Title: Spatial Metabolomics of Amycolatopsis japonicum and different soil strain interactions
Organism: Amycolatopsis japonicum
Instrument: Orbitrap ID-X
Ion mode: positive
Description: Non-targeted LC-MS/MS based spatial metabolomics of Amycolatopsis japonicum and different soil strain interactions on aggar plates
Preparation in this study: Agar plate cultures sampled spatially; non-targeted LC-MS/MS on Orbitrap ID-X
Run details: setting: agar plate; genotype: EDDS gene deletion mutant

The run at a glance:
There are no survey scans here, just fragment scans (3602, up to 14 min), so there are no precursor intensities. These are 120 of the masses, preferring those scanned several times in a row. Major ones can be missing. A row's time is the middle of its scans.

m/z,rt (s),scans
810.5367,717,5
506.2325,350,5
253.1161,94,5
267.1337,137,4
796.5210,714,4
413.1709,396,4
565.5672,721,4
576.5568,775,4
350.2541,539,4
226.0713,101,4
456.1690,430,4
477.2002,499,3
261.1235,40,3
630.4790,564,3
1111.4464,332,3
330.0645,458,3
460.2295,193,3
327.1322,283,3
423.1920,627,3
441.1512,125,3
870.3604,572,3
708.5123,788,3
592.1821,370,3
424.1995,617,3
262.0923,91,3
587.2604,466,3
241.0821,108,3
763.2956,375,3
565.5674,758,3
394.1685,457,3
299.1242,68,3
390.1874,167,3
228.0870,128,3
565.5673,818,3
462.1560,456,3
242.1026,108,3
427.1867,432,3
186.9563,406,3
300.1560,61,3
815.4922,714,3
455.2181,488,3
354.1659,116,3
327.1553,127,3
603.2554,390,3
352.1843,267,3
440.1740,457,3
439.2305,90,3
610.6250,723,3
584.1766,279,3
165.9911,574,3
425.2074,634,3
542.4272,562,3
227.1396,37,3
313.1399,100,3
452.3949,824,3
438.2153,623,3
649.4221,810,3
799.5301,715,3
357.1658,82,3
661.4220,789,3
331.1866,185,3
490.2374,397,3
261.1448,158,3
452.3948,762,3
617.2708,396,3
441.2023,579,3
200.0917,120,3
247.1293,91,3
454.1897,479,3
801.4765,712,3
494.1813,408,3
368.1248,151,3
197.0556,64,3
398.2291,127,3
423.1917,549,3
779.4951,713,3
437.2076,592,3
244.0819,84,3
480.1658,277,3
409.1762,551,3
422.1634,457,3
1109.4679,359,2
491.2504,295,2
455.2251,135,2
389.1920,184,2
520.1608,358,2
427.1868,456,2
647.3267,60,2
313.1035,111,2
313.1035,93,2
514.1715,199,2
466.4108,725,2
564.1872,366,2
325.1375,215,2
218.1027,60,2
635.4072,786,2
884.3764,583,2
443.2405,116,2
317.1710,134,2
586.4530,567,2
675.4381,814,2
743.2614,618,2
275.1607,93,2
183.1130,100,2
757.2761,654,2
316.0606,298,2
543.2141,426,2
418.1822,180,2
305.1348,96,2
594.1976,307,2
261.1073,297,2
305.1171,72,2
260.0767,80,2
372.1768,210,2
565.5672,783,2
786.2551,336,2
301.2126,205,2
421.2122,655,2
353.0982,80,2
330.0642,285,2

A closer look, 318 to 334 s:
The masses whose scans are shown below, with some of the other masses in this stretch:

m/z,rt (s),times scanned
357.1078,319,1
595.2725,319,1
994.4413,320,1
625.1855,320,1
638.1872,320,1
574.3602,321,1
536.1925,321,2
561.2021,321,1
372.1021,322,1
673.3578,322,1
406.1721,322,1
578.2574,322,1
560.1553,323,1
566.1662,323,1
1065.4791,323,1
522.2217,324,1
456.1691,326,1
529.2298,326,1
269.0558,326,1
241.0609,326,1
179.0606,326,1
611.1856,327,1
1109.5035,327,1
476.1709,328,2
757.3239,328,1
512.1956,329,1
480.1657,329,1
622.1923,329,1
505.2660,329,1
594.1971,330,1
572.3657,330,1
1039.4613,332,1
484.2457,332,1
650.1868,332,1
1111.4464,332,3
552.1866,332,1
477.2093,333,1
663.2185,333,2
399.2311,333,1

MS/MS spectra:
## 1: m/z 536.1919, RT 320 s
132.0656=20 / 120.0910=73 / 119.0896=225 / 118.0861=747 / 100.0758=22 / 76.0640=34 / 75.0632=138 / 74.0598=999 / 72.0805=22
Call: Candidate ion formulas, none certain: C29H30NO9+, score 0.67. If C29H30NO9+: peaks explained: 118.0861 C5H12NO2+, 74.0598 C3H8NO+.

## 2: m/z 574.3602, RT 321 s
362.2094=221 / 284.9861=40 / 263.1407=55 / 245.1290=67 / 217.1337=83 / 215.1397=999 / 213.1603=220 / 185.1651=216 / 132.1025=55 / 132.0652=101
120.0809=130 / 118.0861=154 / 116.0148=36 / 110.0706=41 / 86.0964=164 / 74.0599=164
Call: Ion C30H48N5O6+, likely [M+H]+ of C30H47N5O6; structure open. (p = 0.96). Likely class: Polypeptides.
Annotated peaks: 74.0599 = C3H8NO+; 86.0964 = C5H12N+; 110.0706 = C5H8N3+; 118.0861 = C5H12NO2+; 120.0809 = C8H10N+; 132.0652 = C5H10NO3+; 132.1025 = C6H14NO2+; 185.1651 = C10H21N2O+; 213.1603 = C11H21N2O2+; 215.1397 = C10H19N2O3+; 217.1337 = C13H17N2O+; 245.1290 = C14H17N2O2+; 362.2094 = C21H30O5+•

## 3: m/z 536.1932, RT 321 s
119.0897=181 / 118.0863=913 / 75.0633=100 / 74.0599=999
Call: Fragments with one fitting formula: 118.0863 C5H12NO2+, 74.0599 C3H8NO+. Candidate ion formulas, none certain: C29H30NO9+, score 0.14.

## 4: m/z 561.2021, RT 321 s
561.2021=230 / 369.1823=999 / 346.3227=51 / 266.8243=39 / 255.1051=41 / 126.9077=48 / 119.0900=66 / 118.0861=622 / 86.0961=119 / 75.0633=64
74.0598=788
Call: Fragments with one fitting formula: 118.0861 C5H12NO2+, 86.0961 C5H12N+, 74.0598 C3H8NO+. Candidate ion formulas, none certain: C26H33N4O8S+, score 0.08.

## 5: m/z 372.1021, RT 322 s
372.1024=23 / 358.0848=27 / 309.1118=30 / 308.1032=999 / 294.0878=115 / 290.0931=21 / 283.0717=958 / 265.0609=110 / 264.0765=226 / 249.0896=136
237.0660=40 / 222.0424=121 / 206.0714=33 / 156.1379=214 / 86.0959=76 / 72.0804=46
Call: Ion C18H18N3O4S+, likely [M+H]+ of C18H17N3O4S; structure open. (p = 0.84).
Candidates for C18H17N3O4S [M+H]+, with the chance of each: COC(=O)c1cccc2nc3c(C(=O)NCC[S+](C)[O-])cccc3nc12 (in silico) 0.13; none of these 0.87
Annotated peaks: 72.0804 = C4H10N+; 237.0660 = C14H9N2O2+; 249.0896 = C15H11N3O+•; 264.0765 = C15H10N3O2+; 265.0609 = C15H9N2O3+; 283.0717 = C15H11N2O4+ (C3H7NS lost); 294.0878 = C16H12N3O3+ (C2H6OS lost); 308.1032 = C17H14N3O3+ (CH4OS lost); 372.1024 = C18H18N3O4S+ (precursor)

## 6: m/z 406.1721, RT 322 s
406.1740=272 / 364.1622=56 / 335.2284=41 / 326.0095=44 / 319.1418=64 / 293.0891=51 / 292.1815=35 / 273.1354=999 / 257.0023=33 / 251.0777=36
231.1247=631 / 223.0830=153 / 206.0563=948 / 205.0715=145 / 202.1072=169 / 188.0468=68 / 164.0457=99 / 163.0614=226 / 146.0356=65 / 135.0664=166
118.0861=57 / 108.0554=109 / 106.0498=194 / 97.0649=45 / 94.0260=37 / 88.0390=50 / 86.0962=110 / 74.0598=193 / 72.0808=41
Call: Fragments with one fitting formula: 135.0664 C6H7N4+, 118.0861 C5H12NO2+, 108.0554 C5H6N3+, 106.0498 C3H8NO3+, 88.0390 C3H6NO2+, 86.0962 C5H12N+, 74.0598 C3H8NO+. Candidate ion formulas, none certain: C18H24N5O6+, score 0.25.

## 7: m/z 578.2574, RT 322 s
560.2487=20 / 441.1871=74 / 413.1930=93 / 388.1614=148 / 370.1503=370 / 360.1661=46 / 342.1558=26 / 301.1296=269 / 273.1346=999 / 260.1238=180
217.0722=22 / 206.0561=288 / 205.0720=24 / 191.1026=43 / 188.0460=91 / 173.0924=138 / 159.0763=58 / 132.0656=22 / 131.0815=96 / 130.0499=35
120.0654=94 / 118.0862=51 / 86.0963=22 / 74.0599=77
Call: Best ion formula, uncertain: C25H36N7O9+. (p = 0.84).
Annotated peaks: 74.0599 = C3H8NO+; 118.0862 = C5H12NO2+; 120.0654 = C4H10NO3+; 131.0815 = C5H11N2O2+; 159.0763 = C6H11N2O3+; 173.0924 = C7H13N2O3+; 188.0460 = C9H6N3O2+; 191.1026 = C7H15N2O4+; 206.0561 = C9H8N3O3+; 260.1238 = C10H18N3O5+; 273.1346 = C14H17N4O2+; 301.1296 = C15H17N4O3+

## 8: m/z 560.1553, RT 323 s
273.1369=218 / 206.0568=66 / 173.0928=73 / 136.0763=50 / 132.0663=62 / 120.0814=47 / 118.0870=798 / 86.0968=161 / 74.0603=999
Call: Fragments with one fitting formula: 86.0968 C5H12N+, 74.0603 C3H8NO+. Possible markers: 86.0968 (leucine or isoleucine immonium).

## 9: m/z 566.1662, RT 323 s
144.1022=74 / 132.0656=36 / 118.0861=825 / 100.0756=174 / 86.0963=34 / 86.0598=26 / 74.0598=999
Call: Candidate ion formulas, none certain: C29H28NO11+, score 0.86. If C29H28NO11+: peaks explained: 144.1022 C7H14NO2+, 118.0861 C5H12NO2+, 100.0756 C5H10NO+, 74.0598 C3H8NO+.

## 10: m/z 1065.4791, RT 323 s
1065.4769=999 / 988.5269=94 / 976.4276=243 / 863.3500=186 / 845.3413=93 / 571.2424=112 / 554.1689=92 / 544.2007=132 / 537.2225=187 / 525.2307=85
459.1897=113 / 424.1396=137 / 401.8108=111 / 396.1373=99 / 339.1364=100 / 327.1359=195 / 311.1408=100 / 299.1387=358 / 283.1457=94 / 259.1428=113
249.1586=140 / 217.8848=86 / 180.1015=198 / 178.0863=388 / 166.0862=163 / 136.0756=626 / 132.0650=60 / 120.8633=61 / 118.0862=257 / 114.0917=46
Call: Fragments with one fitting formula: 136.0756 C8H10NO+, 132.0650 C5H10NO3+, 118.0862 C5H12NO2+, 114.0917 C6H12NO+. Possible markers: 136.0756 (tyrosine immonium).

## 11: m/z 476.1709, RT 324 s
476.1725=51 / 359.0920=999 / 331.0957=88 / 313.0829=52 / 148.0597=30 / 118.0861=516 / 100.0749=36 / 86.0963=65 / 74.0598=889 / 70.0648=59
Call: Best ion formula, uncertain: C27H26NO7+. (p = 0.68).
Candidates for C27H25NO7 [M+H]+, with the chance of each: CNC1CC(c2c(O)c3c(c4c(O)cc(C)cc24)C(=O)c2cccc(C=O)c2C3=O)OC(C)C1O (in silico) 0.12; CNC1C(O)C(C)OC(c2cccc3c(O)c4c(=O)oc5ccc(C)c6c5c4c(c23)CC6=O)C1O (in silico) 0.03; none of these 0.85
Annotated peaks: 70.0648 = C4H8N+; 74.0598 = C3H8NO+; 86.0963 = C5H12N+; 118.0861 = C5H12NO2+; 331.0957 = C21H15O4+; 359.0920 = C22H15O5+; 476.1725 = C27H26NO7+ (precursor)

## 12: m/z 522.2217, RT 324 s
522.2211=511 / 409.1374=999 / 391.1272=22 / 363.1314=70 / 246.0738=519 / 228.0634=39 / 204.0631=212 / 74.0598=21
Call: Candidate ion formulas, none certain: C26H33N3NaO7+, score 0.44.

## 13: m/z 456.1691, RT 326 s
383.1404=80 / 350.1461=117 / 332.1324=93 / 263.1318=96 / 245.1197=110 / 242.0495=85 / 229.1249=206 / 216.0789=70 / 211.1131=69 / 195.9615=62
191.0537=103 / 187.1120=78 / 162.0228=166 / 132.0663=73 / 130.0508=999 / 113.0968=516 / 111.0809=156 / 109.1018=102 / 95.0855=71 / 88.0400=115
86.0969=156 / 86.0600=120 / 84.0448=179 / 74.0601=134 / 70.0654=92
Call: Ion C21H30NO8S+, likely [M+H]+ of C21H29NO8S; structure open. (p = 0.84).
Annotated peaks: 70.0654 = C4H8N+; 74.0601 = C3H8NO+; 84.0448 = C4H6NO+; 86.0600 = C4H8NO+; 86.0969 = C5H12N+; 88.0400 = C3H6NO2+; 95.0855 = C7H11+; 109.1018 = C8H13+; 111.0809 = C7H11O+; 113.0968 = C7H13O+; 130.0508 = C5H8NO3+; 132.0663 = C5H10NO3+; 162.0228 = C5H8NO3S+; 187.1120 = C13H15O+; 229.1249 = C12H21O2S+; 263.1318 = C12H23O4S+; 332.1324 = C18H22NO3S+

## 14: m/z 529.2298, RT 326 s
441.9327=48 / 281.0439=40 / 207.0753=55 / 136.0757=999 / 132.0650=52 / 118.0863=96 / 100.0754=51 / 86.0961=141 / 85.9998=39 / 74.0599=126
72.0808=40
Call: Best ion formula, uncertain: C26H33N4O8+. (p = 0.63).
Annotated peaks: 74.0599 = C3H8NO+; 86.0961 = C5H12N+; 100.0754 = C5H10NO+; 118.0863 = C5H12NO2+; 132.0650 = C5H10NO3+; 136.0757 = C8H10NO+

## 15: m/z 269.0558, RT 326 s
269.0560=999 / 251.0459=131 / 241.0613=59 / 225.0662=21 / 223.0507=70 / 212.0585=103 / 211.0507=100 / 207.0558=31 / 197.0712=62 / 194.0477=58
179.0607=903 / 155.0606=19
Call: Tentative: Phenazine-1,6-dicarboxylic acid (C14H8N2O4, [M+H]+), O=C(O)c1cccc2nc3c(C(=O)O)cccc3nc12, or a close isomer.
Annotated peaks: 155.0606 = C10H7N2+; 179.0607 = C12H7N2+ (C2H2O4 lost); 197.0712 = C12H9N2O+ (C2O3 lost); 211.0507 = C12H7N2O2+ (C2H2O2 lost); 212.0585 = C12H8N2O2+•; 223.0507 = C13H7N2O2+ (CH2O2 lost); 241.0613 = C13H9N2O3+ (CO lost); 269.0560 = C14H9N2O4+ (precursor)

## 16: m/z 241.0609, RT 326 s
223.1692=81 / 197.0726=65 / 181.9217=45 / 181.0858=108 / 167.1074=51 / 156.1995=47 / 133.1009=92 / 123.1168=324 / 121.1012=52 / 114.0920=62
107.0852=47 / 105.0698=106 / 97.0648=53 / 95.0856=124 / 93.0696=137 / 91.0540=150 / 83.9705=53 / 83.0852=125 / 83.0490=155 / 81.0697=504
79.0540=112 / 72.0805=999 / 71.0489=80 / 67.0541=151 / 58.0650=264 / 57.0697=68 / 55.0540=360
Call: Fragments with one fitting formula: 133.1009 C10H13+, 121.1012 C9H13+, 105.0698 C8H9+, 97.0648 C6H9O+, 95.0856 C7H11+, 93.0696 C7H9+, 91.0540 C7H7+, 83.0852 C6H11+, 83.0490 C5H7O+, 81.0697 C6H9+, 79.0540 C6H7+, 71.0489 C4H7O+, 67.0541 C5H7+, 58.0650 C3H8N+, 57.0697 C4H9+, 55.0540 C4H7+. Possible markers: 91.0540 (benzyl or tropylium).

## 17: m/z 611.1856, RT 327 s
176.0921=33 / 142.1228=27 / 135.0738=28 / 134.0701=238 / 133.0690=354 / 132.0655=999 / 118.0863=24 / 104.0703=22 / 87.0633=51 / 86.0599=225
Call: Fragments with one fitting formula: 132.0655 C5H10NO3+, 86.0599 C4H8NO+.

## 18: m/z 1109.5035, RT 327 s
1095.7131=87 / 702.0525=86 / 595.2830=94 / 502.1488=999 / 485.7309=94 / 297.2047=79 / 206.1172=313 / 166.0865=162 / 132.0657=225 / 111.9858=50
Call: Fragments with one fitting formula: 166.0865 C9H12NO2+, 132.0657 C5H10NO3+.

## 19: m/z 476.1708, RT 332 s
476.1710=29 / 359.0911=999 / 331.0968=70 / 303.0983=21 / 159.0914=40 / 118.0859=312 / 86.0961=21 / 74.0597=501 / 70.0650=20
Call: Best ion formula, uncertain: C27H26NO7+. (p = 0.68).
Candidates for C27H25NO7 [M+H]+, with the chance of each: CNC1CC(c2c(O)c3c(c4c(O)cc(C)cc24)C(=O)c2cccc(C=O)c2C3=O)OC(C)C1O (in silico) 0.12; CNC1C(O)C(C)OC(c2cccc3c(O)c4c(=O)oc5ccc(C)c6c5c4c(c23)CC6=O)C1O (in silico) 0.03; none of these 0.85
Annotated peaks: 74.0597 = C3H8NO+; 118.0859 = C5H12NO2+; 331.0968 = C21H15O4+; 359.0911 = C22H15O5+; 476.1710 = C27H26NO7+ (precursor)

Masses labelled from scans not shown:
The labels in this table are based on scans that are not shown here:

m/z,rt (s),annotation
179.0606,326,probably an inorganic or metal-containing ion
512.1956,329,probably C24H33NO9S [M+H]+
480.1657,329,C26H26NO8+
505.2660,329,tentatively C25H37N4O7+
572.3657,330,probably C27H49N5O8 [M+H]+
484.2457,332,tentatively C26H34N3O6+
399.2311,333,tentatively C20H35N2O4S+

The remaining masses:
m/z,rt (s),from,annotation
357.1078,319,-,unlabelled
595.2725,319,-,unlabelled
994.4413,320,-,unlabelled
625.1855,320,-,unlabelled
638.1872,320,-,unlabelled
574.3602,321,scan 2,probably C30H47N5O6 [M+H]+
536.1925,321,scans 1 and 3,unlabelled
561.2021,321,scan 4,unlabelled
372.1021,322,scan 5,probably C18H17N3O4S [M+H]+
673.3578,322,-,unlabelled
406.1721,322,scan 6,unlabelled
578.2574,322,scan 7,tentatively C25H36N7O9+
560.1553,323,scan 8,unlabelled
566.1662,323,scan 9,unlabelled
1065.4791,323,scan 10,unlabelled
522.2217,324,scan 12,unlabelled
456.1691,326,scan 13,probably C21H29NO8S [M+H]+
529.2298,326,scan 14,tentatively C26H33N4O8+
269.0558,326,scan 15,"tentatively Phenazine-1,6-dicarboxylic acid or an isomer, C14H8N2O4 [M+H]+"
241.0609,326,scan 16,unlabelled
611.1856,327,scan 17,unlabelled
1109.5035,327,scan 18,unlabelled
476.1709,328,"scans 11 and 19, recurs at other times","tentatively C27H26NO7+ (perhaps background, or a peak's tail)"
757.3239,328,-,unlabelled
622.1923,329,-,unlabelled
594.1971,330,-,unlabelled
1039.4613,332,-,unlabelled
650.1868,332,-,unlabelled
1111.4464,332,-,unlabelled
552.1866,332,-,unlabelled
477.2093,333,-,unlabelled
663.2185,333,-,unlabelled